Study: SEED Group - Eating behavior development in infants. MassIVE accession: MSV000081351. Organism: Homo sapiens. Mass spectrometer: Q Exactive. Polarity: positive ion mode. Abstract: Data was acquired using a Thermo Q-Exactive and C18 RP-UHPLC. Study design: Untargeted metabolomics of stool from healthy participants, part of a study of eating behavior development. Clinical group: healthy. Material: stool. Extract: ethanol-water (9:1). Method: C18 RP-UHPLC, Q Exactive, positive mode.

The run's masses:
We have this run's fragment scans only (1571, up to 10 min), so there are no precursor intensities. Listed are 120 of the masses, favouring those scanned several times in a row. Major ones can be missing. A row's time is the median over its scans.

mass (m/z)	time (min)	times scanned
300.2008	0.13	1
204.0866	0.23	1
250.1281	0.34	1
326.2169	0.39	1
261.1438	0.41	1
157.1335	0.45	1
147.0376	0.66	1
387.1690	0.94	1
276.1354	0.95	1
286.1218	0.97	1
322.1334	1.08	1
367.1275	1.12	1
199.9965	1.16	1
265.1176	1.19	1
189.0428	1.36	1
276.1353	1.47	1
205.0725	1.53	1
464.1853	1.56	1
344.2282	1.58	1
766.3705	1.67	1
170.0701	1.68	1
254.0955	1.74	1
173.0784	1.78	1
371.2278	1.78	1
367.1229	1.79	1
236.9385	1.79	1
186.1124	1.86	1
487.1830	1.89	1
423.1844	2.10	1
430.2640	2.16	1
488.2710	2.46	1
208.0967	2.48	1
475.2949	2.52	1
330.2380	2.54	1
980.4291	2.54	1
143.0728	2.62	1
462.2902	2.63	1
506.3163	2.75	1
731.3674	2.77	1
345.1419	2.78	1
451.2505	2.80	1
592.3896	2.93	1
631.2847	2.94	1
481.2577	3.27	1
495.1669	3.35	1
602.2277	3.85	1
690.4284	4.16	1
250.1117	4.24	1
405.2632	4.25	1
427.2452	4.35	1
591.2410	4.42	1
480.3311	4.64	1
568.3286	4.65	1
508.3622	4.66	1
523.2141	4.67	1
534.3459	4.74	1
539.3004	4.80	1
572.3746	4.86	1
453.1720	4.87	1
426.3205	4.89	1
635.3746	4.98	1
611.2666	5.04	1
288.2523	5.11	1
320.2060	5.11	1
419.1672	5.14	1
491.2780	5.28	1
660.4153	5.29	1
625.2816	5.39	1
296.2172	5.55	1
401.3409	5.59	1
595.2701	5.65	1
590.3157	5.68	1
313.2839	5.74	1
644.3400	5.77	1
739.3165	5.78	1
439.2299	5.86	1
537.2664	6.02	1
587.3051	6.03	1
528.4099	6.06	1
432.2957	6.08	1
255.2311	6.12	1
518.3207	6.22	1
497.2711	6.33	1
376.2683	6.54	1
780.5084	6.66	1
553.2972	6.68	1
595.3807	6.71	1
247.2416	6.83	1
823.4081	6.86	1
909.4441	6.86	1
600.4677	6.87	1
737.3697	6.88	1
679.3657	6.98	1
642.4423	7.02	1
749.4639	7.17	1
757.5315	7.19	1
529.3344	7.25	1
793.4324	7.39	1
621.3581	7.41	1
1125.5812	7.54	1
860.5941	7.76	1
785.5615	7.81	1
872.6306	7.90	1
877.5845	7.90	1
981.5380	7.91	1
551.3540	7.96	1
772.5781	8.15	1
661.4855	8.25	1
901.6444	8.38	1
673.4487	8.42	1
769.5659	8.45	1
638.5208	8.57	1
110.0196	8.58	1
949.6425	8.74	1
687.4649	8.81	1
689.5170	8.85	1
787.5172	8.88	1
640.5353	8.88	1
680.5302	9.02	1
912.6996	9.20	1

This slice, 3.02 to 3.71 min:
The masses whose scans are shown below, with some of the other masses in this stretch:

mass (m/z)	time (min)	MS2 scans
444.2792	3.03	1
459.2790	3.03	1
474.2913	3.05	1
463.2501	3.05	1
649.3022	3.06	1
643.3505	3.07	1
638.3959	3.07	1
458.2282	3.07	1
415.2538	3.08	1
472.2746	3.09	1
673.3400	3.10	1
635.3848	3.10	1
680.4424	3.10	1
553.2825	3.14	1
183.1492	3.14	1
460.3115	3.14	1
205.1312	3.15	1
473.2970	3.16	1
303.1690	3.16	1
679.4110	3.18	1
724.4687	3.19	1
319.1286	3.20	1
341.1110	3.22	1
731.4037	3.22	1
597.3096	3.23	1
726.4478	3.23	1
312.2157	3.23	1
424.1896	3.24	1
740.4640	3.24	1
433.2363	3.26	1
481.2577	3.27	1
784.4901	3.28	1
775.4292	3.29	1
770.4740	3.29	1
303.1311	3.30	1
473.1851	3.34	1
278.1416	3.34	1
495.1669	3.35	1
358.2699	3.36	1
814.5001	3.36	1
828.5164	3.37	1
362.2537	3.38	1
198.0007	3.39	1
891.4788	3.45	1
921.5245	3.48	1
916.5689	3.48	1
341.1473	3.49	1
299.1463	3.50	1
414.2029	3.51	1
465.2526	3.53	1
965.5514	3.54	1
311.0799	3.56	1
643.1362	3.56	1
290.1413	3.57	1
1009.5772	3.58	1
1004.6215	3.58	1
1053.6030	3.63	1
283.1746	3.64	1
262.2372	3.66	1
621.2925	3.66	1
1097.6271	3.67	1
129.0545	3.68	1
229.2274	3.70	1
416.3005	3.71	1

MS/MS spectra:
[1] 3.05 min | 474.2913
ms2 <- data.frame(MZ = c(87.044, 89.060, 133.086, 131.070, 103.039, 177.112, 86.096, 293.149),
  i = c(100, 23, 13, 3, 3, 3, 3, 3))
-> Ion C20H44NO11+, likely [M+NH4]+ of C20H40O11; structure open. (p = 1.00). Likely class: Organooxygen compounds.
Assigned peaks: m/z 89.060 C4H9O2+ | m/z 87.044 C4H7O2+
Ranked candidates for C20H40O11 [M+NH4]+: CC(=O)OCCOCCOCCOCCOCCOCCOCCOCCOCCO (in silico): 23% | other: 77%

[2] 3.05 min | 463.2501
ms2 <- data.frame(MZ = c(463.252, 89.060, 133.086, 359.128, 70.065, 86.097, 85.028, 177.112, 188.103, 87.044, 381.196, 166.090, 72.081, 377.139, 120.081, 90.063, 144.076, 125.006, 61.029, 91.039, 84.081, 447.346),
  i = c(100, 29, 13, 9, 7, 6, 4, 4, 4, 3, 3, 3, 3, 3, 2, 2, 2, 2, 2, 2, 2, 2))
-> Small ions: 144.076 C5H10N3O2+, 120.081 C8H10N+, 91.039 C3H7O3+, 89.060 C4H9O2+, 87.044 C4H7O2+, 86.097 C5H12N+, 85.028 C4H5O2+, 84.081 C5H10N+, 72.081 C4H10N+, 70.065 C4H8N+, 61.029 C2H5O2+. Possible markers: 89.060 (polyethylene glycol unit), 86.097 (leucine or isoleucine immonium), 70.065 (proline immonium).

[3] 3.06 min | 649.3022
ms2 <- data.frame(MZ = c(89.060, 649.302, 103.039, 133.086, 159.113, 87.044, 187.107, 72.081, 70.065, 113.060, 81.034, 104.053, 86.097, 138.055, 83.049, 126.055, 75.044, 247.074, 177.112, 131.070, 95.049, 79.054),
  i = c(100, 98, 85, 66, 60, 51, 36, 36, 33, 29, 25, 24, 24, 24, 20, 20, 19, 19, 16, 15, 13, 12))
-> Small ions: 159.113 C7H15N2O2+, 138.055 C7H8NO2+, 131.070 C6H11O3+, 126.055 C6H8NO2+, 113.060 C6H9O2+, 103.039 C4H7O3+, 95.049 C6H7O+, 89.060 C4H9O2+, 87.044 C4H7O2+, 86.097 C5H12N+, 83.049 C5H7O+, 81.034 C5H5O+, 79.054 C6H7+, 75.044 C3H7O2+, 72.081 C4H10N+, 70.065 C4H8N+. Possible markers: 89.060 (polyethylene glycol unit), 86.097 (leucine or isoleucine immonium), 70.065 (proline immonium).

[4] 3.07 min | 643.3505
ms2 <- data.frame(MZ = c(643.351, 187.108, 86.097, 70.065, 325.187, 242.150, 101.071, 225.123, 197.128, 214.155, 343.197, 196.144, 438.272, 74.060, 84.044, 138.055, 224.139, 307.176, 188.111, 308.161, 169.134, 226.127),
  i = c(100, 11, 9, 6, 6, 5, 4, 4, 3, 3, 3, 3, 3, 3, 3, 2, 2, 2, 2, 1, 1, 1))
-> Small ions: 169.134 C9H17N2O+, 138.055 C7H8NO2+, 101.071 C4H9N2O+, 86.097 C5H12N+, 84.044 C4H6NO+, 74.060 C3H8NO+, 70.065 C4H8N+. Possible markers: 86.097 (leucine or isoleucine immonium), 84.044 (glutamate or glutamine fragment), 70.065 (proline immonium).

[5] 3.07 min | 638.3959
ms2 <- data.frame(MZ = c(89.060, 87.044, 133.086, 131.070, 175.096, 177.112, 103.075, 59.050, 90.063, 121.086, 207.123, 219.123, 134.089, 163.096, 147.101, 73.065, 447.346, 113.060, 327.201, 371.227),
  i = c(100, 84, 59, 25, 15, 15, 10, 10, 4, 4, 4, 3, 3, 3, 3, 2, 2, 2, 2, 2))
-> Ion C27H60NO15+, likely [M+NH4]+ of C27H56O15; structure open. (p = 0.72).
Assigned peaks: m/z 177.112 C8H17O4+ | m/z 175.096 C8H15O4+ | m/z 131.070 C6H11O3+ | m/z 103.075 C5H11O2+ | m/z 89.060 C4H9O2+ | m/z 87.044 C4H7O2+ | m/z 59.050 C3H7O+

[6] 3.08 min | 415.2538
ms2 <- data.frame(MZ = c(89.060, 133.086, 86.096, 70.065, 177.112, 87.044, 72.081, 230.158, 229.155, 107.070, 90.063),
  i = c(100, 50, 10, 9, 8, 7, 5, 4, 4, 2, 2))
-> Small ions: 89.060 C4H9O2+, 87.044 C4H7O2+, 86.096 C5H12N+, 70.065 C4H8N+. Possible markers: 89.060 (polyethylene glycol unit). Tentative formulas, best first: C19H35N4O6+, score 0.09.

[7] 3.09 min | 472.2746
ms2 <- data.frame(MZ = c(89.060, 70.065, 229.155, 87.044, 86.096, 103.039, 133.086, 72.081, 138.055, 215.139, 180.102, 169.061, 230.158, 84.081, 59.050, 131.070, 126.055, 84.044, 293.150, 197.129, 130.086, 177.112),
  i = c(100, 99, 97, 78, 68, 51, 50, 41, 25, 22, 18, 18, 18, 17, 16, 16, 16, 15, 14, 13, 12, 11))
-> Best ion formula, uncertain: C20H42NO11+. (p = 0.76).
Assigned peaks: m/z 180.102 C10H14NO2+ | m/z 177.112 C8H17O4+ | m/z 131.070 C6H11O3+ | m/z 103.039 C4H7O3+ | m/z 89.060 C4H9O2+ | m/z 87.044 C4H7O2+ | m/z 59.050 C3H7O+

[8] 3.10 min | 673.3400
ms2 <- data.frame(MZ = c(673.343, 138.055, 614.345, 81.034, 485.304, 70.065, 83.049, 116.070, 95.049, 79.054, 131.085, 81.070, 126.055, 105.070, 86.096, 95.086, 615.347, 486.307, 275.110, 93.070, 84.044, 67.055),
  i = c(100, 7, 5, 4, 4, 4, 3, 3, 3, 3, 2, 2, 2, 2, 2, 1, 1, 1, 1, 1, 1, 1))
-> Small ions: 138.055 C7H8NO2+, 131.085 C10H11+, 126.055 C6H8NO2+, 116.070 C5H10NO2+, 105.070 C8H9+, 95.086 C7H11+, 95.049 C6H7O+, 93.070 C7H9+, 86.096 C5H12N+, 84.044 C4H6NO+, 83.049 C5H7O+, 81.070 C6H9+, 81.034 C5H5O+, 79.054 C6H7+, 70.065 C4H8N+, 67.055 C5H7+. Possible markers: 86.096 (leucine or isoleucine immonium), 70.065 (proline immonium).

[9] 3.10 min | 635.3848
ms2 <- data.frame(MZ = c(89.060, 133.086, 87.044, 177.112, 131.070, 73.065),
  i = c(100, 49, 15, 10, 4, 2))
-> [M+H]+ of C28H58O15, probably HO-PEG14-OH, OCCOCCOCCOCCOCCOCCOCCOCCOCCOCCOCCOCCOCCOCCO. (p = 0.83).
Assigned peaks: m/z 177.112 C8H17O4+ (piece *CCOCCOCCOCCO) | m/z 89.060 C4H9O2+ (piece *CCOCCO) | m/z 87.044 C4H7O2+
Ranked candidates for C28H58O15 [M+H]+: HO-PEG14-OH, OCCOCCOCCOCCOCCOCCOCCOCCOCCOCCOCCOCCOCCOCCO: 83% | other: 17%

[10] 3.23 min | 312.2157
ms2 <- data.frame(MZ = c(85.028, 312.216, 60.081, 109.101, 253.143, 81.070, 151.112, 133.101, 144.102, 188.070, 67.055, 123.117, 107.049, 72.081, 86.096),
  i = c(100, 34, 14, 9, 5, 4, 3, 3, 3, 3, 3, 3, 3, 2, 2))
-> Level 3: CAR 10:2 | C17H29NO4 | [M+H]+. The chain is known only by its carbons and double bonds.
Assigned peaks: m/z 312.216 C17H30NO4+ (precursor) | m/z 253.143 C14H21O4+ (C3H9N lost) | m/z 109.101 C8H13+ | m/z 85.028 C4H5O2+ | m/z 60.081 C3H10N+

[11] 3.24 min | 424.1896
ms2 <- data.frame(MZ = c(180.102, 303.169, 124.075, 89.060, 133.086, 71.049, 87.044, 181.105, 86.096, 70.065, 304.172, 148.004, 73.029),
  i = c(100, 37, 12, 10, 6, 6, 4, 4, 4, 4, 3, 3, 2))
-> Tentative formulas, best first: C20H30N3O5S+, score 0.53. The first would be C20H29N3O5S as [M+H]+. If C20H30N3O5S+: assigned product ions: 303.169 C17H23N2O3+, 180.102 C10H14NO2+, 124.075 C7H10NO+, 87.044 C4H7O2+, 71.049 C4H7O+.

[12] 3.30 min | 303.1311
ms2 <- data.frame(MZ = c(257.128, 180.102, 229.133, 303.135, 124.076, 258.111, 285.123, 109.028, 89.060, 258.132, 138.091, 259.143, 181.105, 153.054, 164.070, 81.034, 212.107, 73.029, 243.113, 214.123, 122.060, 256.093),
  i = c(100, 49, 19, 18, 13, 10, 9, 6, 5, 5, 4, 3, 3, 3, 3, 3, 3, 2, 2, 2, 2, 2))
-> The ion is C14H20N2NaO4+. Another ion of the same compound would help confirm this.

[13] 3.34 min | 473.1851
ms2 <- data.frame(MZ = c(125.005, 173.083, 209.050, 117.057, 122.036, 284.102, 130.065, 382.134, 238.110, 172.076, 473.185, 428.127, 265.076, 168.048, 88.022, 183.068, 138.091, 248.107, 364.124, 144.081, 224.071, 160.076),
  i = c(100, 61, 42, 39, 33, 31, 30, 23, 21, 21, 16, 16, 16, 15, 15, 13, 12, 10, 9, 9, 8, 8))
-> Neutral losses: C2H7N to 428.127. Small ions: 144.081 C10H10N+, 138.091 C8H12NO+, 130.065 C9H8N+. Possible markers: 130.065 (indole methylene). Tentative formulas, best first: C23H29N4O5S+, score 0.18.

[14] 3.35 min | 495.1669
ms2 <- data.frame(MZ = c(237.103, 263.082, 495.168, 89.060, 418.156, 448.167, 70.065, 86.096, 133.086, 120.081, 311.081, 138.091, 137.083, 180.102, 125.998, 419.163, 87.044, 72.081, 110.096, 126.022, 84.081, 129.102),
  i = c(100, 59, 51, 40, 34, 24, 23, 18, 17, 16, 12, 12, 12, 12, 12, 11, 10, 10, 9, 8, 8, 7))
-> Small ions: 138.091 C8H12NO+, 120.081 C8H10N+, 110.096 C7H12N+, 89.060 C4H9O2+, 87.044 C4H7O2+, 86.096 C5H12N+, 84.081 C5H10N+, 72.081 C4H10N+, 70.065 C4H8N+. Possible markers: 120.081 (phenylalanine immonium), 89.060 (polyethylene glycol unit), 86.096 (leucine or isoleucine immonium). Tentative formulas, best first: C23H28N4NaO5S+, score 0.09.

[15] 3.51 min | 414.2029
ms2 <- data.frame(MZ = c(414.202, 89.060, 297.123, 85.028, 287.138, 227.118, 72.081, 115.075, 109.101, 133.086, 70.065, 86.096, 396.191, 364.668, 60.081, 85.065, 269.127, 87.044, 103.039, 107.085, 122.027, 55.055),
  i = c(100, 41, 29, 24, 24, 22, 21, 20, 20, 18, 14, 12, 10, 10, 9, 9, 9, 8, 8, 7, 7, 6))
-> Ion C22H28N3O5+, likely [M+H]+ of C22H27N3O5; structure open. A better scan would help confirm this. (p = 0.73).
Assigned peaks: m/z 414.202 C22H28N3O5+ (precursor) | m/z 396.191 C22H26N3O4+ (H2O lost) | m/z 297.123 C17H17N2O3+ | m/z 287.138 C16H19N2O3+ | m/z 269.127 C16H17N2O2+ | m/z 227.118 C14H15N2O+ | m/z 115.075 C6H11O2+ | m/z 109.101 C8H13+ | m/z 107.085 C8H11+ | m/z 103.039 C4H7O3+ | m/z 87.044 C4H7O2+ | m/z 86.096 C5H12N+ | m/z 85.065 C5H9O+ | m/z 85.028 C4H5O2+ | m/z 72.081 C4H10N+ | m/z 70.065 C4H8N+ | m/z 60.081 C3H10N+ | m/z 55.055 C4H7+
Ranked candidates for C22H27N3O5 [M+H]+: COc1cc2c(=O)c(C(=O)O)cn(C3CC3)c2c(OC)c1N1CC2CCCNC2C1: 10% | other: 90%

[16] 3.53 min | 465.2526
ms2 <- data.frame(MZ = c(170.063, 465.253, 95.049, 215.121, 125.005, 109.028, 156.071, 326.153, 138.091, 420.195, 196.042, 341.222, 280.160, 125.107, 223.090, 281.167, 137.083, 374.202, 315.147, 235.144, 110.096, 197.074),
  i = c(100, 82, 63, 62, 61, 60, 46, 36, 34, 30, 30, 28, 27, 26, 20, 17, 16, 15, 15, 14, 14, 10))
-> Neutral losses: C2H7N to 420.195. Small ions: 138.091 C8H12NO+, 125.107 C7H13N2+, 110.096 C7H12N+, 109.028 C6H5O2+, 95.049 C6H7O+. Tentative formulas, best first: C23H37N4O4S+, score 0.22.

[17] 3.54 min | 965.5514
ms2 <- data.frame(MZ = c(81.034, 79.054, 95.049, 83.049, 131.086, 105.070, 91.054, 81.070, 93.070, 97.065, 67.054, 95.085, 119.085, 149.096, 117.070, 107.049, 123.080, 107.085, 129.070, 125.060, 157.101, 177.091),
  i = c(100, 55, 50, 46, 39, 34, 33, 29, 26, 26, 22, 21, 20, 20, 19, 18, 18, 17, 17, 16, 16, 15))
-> Small ions: 157.101 C12H13+, 149.096 C10H13O+, 131.086 C10H11+, 129.070 C10H9+, 125.060 C7H9O2+, 123.080 C8H11O+, 119.085 C9H11+, 117.070 C9H9+, 107.085 C8H11+, 107.049 C7H7O+, 105.070 C8H9+, 97.065 C6H9O+, 95.085 C7H11+, 95.049 C6H7O+, 93.070 C7H9+, 91.054 C7H7+, 83.049 C5H7O+, 81.070 C6H9+, 81.034 C5H5O+, 79.054 C6H7+, 67.054 C5H7+. Possible markers: 91.054 (benzyl or tropylium).

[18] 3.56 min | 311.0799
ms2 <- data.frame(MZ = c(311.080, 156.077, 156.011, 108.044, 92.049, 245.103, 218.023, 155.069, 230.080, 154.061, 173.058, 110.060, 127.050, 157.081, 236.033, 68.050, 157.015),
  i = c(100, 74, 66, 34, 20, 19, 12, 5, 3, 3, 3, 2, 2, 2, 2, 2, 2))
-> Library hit: Sulfadimethoxine; C12H14N4O4S; [M+H]+; COc1cc(NS(=O)(=O)c2ccc(N)cc2)nc(OC)n1. The spectrum does not separate it from Sulfadoxine (COc1ncnc(NS(=O)(=O)c2ccc(N)cc2)c1OC).
Assigned peaks: m/z 311.080 C12H15N4O4S+ (precursor) | m/z 245.103 C12H13N4O2+ (H2O2S lost) | m/z 218.023 C6H8N3O4S+ (C6H7N lost) | m/z 156.077 C6H10N3O2+ | m/z 156.011 C6H6NO2S+ | m/z 154.061 C6H8N3O2+ | m/z 127.050 C5H7N2O2+ | m/z 110.060 C6H8NO+ | m/z 108.044 C6H6NO+ | m/z 92.049 C6H6N+

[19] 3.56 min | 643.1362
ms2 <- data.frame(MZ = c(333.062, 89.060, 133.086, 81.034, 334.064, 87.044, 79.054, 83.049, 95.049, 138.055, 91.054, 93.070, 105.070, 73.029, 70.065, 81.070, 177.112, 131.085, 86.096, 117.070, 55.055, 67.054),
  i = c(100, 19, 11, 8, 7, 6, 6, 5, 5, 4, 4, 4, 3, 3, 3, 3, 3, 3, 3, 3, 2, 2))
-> Elutes with scan 18, and together they fit one molecule, C12H14N4O4S, as [M+H]+ there and [2M+Na]+ here. [2M+Na]+ of C12H14N4O4S, probably Sulfadimethoxine, COc1cc(NS(=O)(=O)c2ccc(N)cc2)nc(OC)n1. Another ion of the same compound would help confirm this. (p = 0.73).
Assigned peaks: m/z 138.055 C7H8NO2+ | m/z 95.049 C6H7O+ | m/z 89.060 C4H9O2+ | m/z 87.044 C4H7O2+ | m/z 83.049 C5H7O+ | m/z 81.034 C5H5O+ | m/z 79.054 C6H7+

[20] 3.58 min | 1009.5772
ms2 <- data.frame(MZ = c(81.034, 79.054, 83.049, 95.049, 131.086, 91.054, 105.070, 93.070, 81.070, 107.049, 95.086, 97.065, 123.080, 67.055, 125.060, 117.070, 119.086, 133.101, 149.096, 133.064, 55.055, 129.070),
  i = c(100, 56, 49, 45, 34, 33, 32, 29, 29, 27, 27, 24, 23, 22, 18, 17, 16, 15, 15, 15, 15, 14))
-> [M+Na]+ of C44H90O23; best candidate, uncertain: OCCOCCOCCOCCOCCOCCOCCOCCOCCOCCOCCOCCOCCOCCOCCOCCOCCOCCOCCOCCOCCOCCO. Another ion of the same compound would help confirm this. (p = 0.53).
Assigned peaks: m/z 149.096 C10H13O+ | m/z 133.064 C9H9O+ | m/z 131.086 C10H11+ | m/z 129.070 C10H9+ | m/z 125.060 C7H9O2+ | m/z 123.080 C8H11O+ | m/z 119.086 C9H11+ | m/z 117.070 C9H9+ | m/z 107.049 C7H7O+ | m/z 105.070 C8H9+ | m/z 97.065 C6H9O+ | m/z 95.086 C7H11+ | m/z 95.049 C6H7O+ | m/z 93.070 C7H9+ | m/z 91.054 C7H7+ | m/z 83.049 C5H7O+ | m/z 81.070 C6H9+ | m/z 81.034 C5H5O+ | m/z 79.054 C6H7+ | m/z 67.055 C5H7+ | m/z 55.055 C4H7+

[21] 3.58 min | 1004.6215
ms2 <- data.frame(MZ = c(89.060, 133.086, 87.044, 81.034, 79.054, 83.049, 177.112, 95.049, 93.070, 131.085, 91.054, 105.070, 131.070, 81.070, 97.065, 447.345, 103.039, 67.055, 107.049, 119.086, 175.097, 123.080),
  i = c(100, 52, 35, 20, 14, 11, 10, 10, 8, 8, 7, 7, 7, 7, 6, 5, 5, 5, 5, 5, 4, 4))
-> Appears at about the same time as scan 20, and together they fit one molecule, C44H90O23, as [M+Na]+ there and [M+NH4]+ here. [M+NH4]+ of C44H90O23; best candidate, uncertain: OCCOCCOCCOCCOCCOCCOCCOCCOCCOCCOCCOCCOCCOCCOCCOCCOCCOCCOCCOCCOCCOCCO. A better scan would help confirm this. (p = 0.69).
Assigned peaks: m/z 447.345 C28H47O4+ | m/z 177.112 C8H17O4+ | m/z 175.097 C8H15O4+ | m/z 131.085 C10H11+ | m/z 131.070 C6H11O3+ | m/z 123.080 C8H11O+ | m/z 119.086 C9H11+ | m/z 107.049 C7H7O+ | m/z 105.070 C8H9+ | m/z 103.039 C4H7O3+ | m/z 97.065 C6H9O+ | m/z 95.049 C6H7O+ | m/z 93.070 C7H9+ | m/z 91.054 C7H7+ | m/z 89.060 C4H9O2+ | m/z 87.044 C4H7O2+ | m/z 83.049 C5H7O+ | m/z 81.070 C6H9+ | m/z 81.034 C5H5O+ | m/z 79.054 C6H7+ | m/z 67.055 C5H7+
Ranked candidates for C44H90O23 [M+NH4]+: OCCOCCOCCOCCOCCOCCOCCOCCOCCOCCOCCOCCOCCOCCOCCOCCOCCOCCOCCOCCOCCOCCO: 69% | other: 31%

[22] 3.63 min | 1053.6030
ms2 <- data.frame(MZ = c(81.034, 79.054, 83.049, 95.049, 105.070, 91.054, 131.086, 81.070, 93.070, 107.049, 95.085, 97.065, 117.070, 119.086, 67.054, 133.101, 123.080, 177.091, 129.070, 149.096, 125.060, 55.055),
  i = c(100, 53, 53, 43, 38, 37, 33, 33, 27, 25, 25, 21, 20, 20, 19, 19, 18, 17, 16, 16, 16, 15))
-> [M+Na]+ of C46H94O24; best candidate, uncertain: OCCOCCOCCOCCOCCOCCOCCOCCOCCOCCOCCOCCOCCOCCOCCOCCOCCOCCOCCOCCOCCOCCOCCO. Another ion of the same compound would help confirm this. (p = 0.58).
Assigned peaks: m/z 177.091 C11H13O2+ | m/z 149.096 C10H13O+ | m/z 131.086 C10H11+ | m/z 129.070 C10H9+ | m/z 125.060 C7H9O2+ | m/z 123.080 C8H11O+ | m/z 119.086 C9H11+ | m/z 117.070 C9H9+ | m/z 107.049 C7H7O+ | m/z 105.070 C8H9+ | m/z 97.065 C6H9O+ | m/z 95.085 C7H11+ | m/z 95.049 C6H7O+ | m/z 93.070 C7H9+ | m/z 91.054 C7H7+ | m/z 83.049 C5H7O+ | m/z 81.070 C6H9+ | m/z 81.034 C5H5O+ | m/z 79.054 C6H7+ | m/z 67.054 C5H7+ | m/z 55.055 C4H7+

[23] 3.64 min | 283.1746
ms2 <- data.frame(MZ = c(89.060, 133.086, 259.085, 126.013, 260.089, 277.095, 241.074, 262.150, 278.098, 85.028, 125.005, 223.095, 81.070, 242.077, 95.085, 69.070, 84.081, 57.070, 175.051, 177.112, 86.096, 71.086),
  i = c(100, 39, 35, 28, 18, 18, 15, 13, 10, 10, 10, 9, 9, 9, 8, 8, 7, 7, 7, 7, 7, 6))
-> [M+H]+ of C12H26O7; best candidate, uncertain: Hexaethylene glycol, OCCOCCOCCOCCOCCOCCO. (p = 0.56).
Assigned peaks: m/z 177.112 C8H17O4+ | m/z 95.085 C7H11+ | m/z 89.060 C4H9O2+ | m/z 85.028 C4H5O2+ | m/z 81.070 C6H9+ | m/z 71.086 C5H11+ | m/z 69.070 C5H9+ | m/z 57.070 C4H9+
Ranked candidates for C12H26O7 [M+H]+: Hexaethylene glycol, OCCOCCOCCOCCOCCOCCO: 56% | other: 44%

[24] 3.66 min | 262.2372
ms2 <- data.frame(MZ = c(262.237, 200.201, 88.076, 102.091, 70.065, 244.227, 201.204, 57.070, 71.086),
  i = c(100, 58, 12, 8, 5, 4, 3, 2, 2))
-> [M+H]+ of C14H31NO3, probably 2-[2-(2-hydroxyethoxy)ethyl-octylamino]ethanol, CCCCCCCCN(CCO)CCOCCO. (p = 0.70). Likely class: Organonitrogen compounds.
Assigned peaks: m/z 262.237 C14H32NO3+ (precursor) | m/z 244.227 C14H30NO2+ (H2O lost) | m/z 200.201 C12H26NO+ (piece *CCN(CCO)CCCCCCCC) | m/z 102.091 C5H12NO+ | m/z 88.076 C4H10NO+ | m/z 70.065 C4H8N+
Ranked candidates for C14H31NO3 [M+H]+: 2-[2-(2-hydroxyethoxy)ethyl-octylamino]ethanol, CCCCCCCCN(CCO)CCOCCO: 70% | other: 30%

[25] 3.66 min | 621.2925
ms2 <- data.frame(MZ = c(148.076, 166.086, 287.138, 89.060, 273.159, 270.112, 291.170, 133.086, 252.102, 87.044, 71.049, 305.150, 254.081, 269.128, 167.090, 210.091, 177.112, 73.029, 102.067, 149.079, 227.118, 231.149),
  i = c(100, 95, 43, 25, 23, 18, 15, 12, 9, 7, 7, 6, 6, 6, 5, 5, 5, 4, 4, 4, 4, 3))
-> Small ions: 89.060 C4H9O2+, 87.044 C4H7O2+, 71.049 C4H7O+. Possible markers: 89.060 (polyethylene glycol unit).

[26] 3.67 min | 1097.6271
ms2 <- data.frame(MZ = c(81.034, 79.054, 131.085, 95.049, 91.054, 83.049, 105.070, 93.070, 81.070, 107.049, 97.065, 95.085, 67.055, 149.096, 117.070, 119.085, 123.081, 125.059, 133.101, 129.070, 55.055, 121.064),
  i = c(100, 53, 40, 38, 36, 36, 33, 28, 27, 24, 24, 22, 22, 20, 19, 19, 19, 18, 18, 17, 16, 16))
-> [M+Na]+ of C48H98O25; best candidate, uncertain: OCCOCCOCCOCCOCCOCCOCCOCCOCCOCCOCCOCCOCCOCCOCCOCCOCCOCCOCCOCCOCCOCCOCCOCCO. Another ion of the same compound would help confirm this. (p = 0.62).
Assigned peaks: m/z 149.096 C10H13O+ | m/z 131.085 C10H11+ | m/z 129.070 C10H9+ | m/z 125.059 C7H9O2+ | m/z 123.081 C8H11O+ | m/z 121.064 C8H9O+ | m/z 119.085 C9H11+ | m/z 117.070 C9H9+ | m/z 107.049 C7H7O+ | m/z 105.070 C8H9+ | m/z 97.065 C6H9O+ | m/z 95.085 C7H11+ | m/z 95.049 C6H7O+ | m/z 93.070 C7H9+ | m/z 91.054 C7H7+ | m/z 83.049 C5H7O+ | m/z 81.070 C6H9+ | m/z 81.034 C5H5O+ | m/z 79.054 C6H7+ | m/z 67.055 C5H7+ | m/z 55.055 C4H7+

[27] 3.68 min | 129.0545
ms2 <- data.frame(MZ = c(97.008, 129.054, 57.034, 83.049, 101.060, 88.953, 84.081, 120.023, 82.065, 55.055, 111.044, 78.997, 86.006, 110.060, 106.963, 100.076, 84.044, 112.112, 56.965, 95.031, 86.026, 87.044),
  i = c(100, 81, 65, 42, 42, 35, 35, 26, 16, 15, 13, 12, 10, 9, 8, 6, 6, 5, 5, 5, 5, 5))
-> Neutral losses: H2O to 111.044, CO to 101.060, CH2O2 to 83.049, C2H2O3 to 55.055. Small ions: 111.044 C6H7O2+, 101.060 C5H9O2+, 87.044 C4H7O2+, 84.044 C4H6NO+, 83.049 C5H7O+, 57.034 C3H5O+, 55.055 C4H7+.

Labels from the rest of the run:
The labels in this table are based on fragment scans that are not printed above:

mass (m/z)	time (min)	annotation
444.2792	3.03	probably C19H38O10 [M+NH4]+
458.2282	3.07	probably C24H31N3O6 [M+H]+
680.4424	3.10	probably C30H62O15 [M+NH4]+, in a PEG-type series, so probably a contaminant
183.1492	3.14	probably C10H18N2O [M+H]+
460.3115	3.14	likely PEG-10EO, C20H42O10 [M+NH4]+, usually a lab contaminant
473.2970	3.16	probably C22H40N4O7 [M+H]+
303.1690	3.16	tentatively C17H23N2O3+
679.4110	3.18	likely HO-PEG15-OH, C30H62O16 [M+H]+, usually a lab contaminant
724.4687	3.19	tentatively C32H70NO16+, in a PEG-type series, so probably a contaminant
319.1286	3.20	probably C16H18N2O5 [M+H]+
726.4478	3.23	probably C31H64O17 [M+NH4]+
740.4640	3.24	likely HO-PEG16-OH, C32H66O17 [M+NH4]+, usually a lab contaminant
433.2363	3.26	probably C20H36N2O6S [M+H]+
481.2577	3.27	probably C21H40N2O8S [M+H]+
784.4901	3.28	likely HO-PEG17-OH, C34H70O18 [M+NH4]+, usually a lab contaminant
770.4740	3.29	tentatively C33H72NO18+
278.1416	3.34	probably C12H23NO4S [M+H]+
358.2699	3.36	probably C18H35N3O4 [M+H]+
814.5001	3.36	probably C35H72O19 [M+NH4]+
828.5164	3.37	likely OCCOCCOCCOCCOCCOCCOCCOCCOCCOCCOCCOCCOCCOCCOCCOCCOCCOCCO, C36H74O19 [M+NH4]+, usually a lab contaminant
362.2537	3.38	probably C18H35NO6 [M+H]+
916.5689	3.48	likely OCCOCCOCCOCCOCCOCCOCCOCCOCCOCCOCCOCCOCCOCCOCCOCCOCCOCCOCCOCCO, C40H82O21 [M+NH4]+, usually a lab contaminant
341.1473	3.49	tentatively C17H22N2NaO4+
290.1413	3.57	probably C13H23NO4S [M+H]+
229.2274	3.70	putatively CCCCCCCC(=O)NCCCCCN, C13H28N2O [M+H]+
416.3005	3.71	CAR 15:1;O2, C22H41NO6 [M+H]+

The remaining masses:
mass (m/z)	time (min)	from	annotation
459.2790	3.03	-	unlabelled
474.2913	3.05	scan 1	probably C20H40O11 [M+NH4]+, in a PEG-type series, so probably a contaminant
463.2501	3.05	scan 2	unlabelled
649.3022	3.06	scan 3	unlabelled
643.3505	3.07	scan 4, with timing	probably [M+Na]+ of the molecule that gives 638.3959 (C27H56O15), in a PEG-type series, so probably a contaminant
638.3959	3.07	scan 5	probably C27H56O15 [M+NH4]+, in a PEG-type series, so probably a contaminant
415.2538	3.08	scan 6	unlabelled
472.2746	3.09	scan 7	tentatively C20H42NO11+
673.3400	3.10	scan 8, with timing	probably [M+K]+ of the molecule that gives 635.3848 (likely HO-PEG14-OH), usually a lab contaminant
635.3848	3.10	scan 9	likely HO-PEG14-OH, C28H58O15 [M+H]+, usually a lab contaminant
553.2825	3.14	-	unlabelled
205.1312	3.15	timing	probably [M+Na]+ of the molecule that gives 183.1492 (C10H18N2O)
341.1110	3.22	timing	probably [M+Na]+ of the molecule that gives 319.1286 (C16H18N2O5)
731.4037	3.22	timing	probably [M+Na]+ of the molecule that gives 726.4478 (C31H64O17)
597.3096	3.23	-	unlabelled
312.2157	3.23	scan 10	CAR 10:2, C17H29NO4 [M+H]+
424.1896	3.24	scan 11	unlabelled
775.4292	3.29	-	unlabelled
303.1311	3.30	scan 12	probably C14H20N2NaO4+
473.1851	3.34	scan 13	unlabelled
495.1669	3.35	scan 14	unlabelled
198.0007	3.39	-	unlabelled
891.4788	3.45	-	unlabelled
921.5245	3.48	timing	probably [M+Na]+ of the molecule that gives 916.5689 (C40H82O21), usually a lab contaminant
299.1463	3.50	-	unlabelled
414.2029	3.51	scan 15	probably C22H27N3O5 [M+H]+
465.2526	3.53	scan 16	unlabelled
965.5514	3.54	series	probably an ethoxylated polymer, in a series with steps of C2H4O
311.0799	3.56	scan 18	putatively Sulfadimethoxine or an isomer, C12H14N4O4S [M+H]+, often an added standard
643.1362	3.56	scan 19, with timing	probably [2M+Na]+ of the molecule that gives 311.0799 (putatively Sulfadimethoxine or an isomer), often an added standard
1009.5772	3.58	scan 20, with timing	probably [M+Na]+ of the molecule that gives 1004.6215 (C44H90O23), usually a lab contaminant
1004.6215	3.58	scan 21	tentatively OCCOCCOCCOCCOCCOCCOCCOCCOCCOCCOCCOCCOCCOCCOCCOCCOCCOCCOCCOCCOCCOCCO, C44H90O23 [M+NH4]+, usually a lab contaminant
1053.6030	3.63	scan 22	tentatively OCCOCCOCCOCCOCCOCCOCCOCCOCCOCCOCCOCCOCCOCCOCCOCCOCCOCCOCCOCCOCCOCCOCCO, C46H94O24 [M+Na]+, usually a lab contaminant
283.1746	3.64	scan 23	tentatively Hexaethylene glycol, C12H26O7 [M+H]+, usually a lab contaminant
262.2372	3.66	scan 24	likely 2-[2-(2-hydroxyethoxy)ethyl-octylamino]ethanol, C14H31NO3 [M+H]+, usually a lab contaminant
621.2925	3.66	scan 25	unlabelled
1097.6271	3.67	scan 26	tentatively OCCOCCOCCOCCOCCOCCOCCOCCOCCOCCOCCOCCOCCOCCOCCOCCOCCOCCOCCOCCOCCOCCOCCOCCO, C48H98O25 [M+Na]+, usually a lab contaminant
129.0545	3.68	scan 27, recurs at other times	unlabelled (perhaps background, or a peak's tail)

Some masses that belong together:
- At 3.07 min, 2 masses probably come from one molecule, C27H56O15, in a PEG-type series, so probably a contaminant: 638.3959 [M+NH4]+ and 643.3505 [M+Na]+.
- At 3.10 min, 2 masses probably come from one molecule, likely HO-PEG14-OH (C28H58O15), usually a lab contaminant: 635.3848 [M+H]+ and 673.3400 [M+K]+.
- At 3.14 min, 2 masses probably come from one molecule, C10H18N2O: 183.1492 [M+H]+ and 205.1312 [M+Na]+.
- At 3.20 min, 2 masses probably come from one molecule, C16H18N2O5: 319.1286 [M+H]+ and 341.1110 [M+Na]+.
- At 3.23 min, 2 masses probably come from one molecule, C31H64O17: 726.4478 [M+NH4]+ and 731.4037 [M+Na]+.
- At 3.48 min, 2 masses probably come from one molecule, likely OCCOCCOCCOCCOCCOCCOCCOCCOCCOCCOCCOCCOCCOCCOCCOCCOCCOCCOCCOCCO (C40H82O21), usually a lab contaminant: 916.5689 [M+NH4]+ and 921.5245 [M+Na]+.
- At 3.56 min, 2 masses probably come from one molecule, putatively Sulfadimethoxine or an isomer (C12H14N4O4S), often an added standard: 311.0799 [M+H]+ and 643.1362 [2M+Na]+.
- At 3.58 min, 2 masses probably come from one molecule, tentatively OCCOCCOCCOCCOCCOCCOCCOCCOCCOCCOCCOCCOCCOCCOCCOCCOCCOCCOCCOCCOCCOCCO (C44H90O23), usually a lab contaminant: 1004.6215 [M+NH4]+ and 1009.5772 [M+Na]+.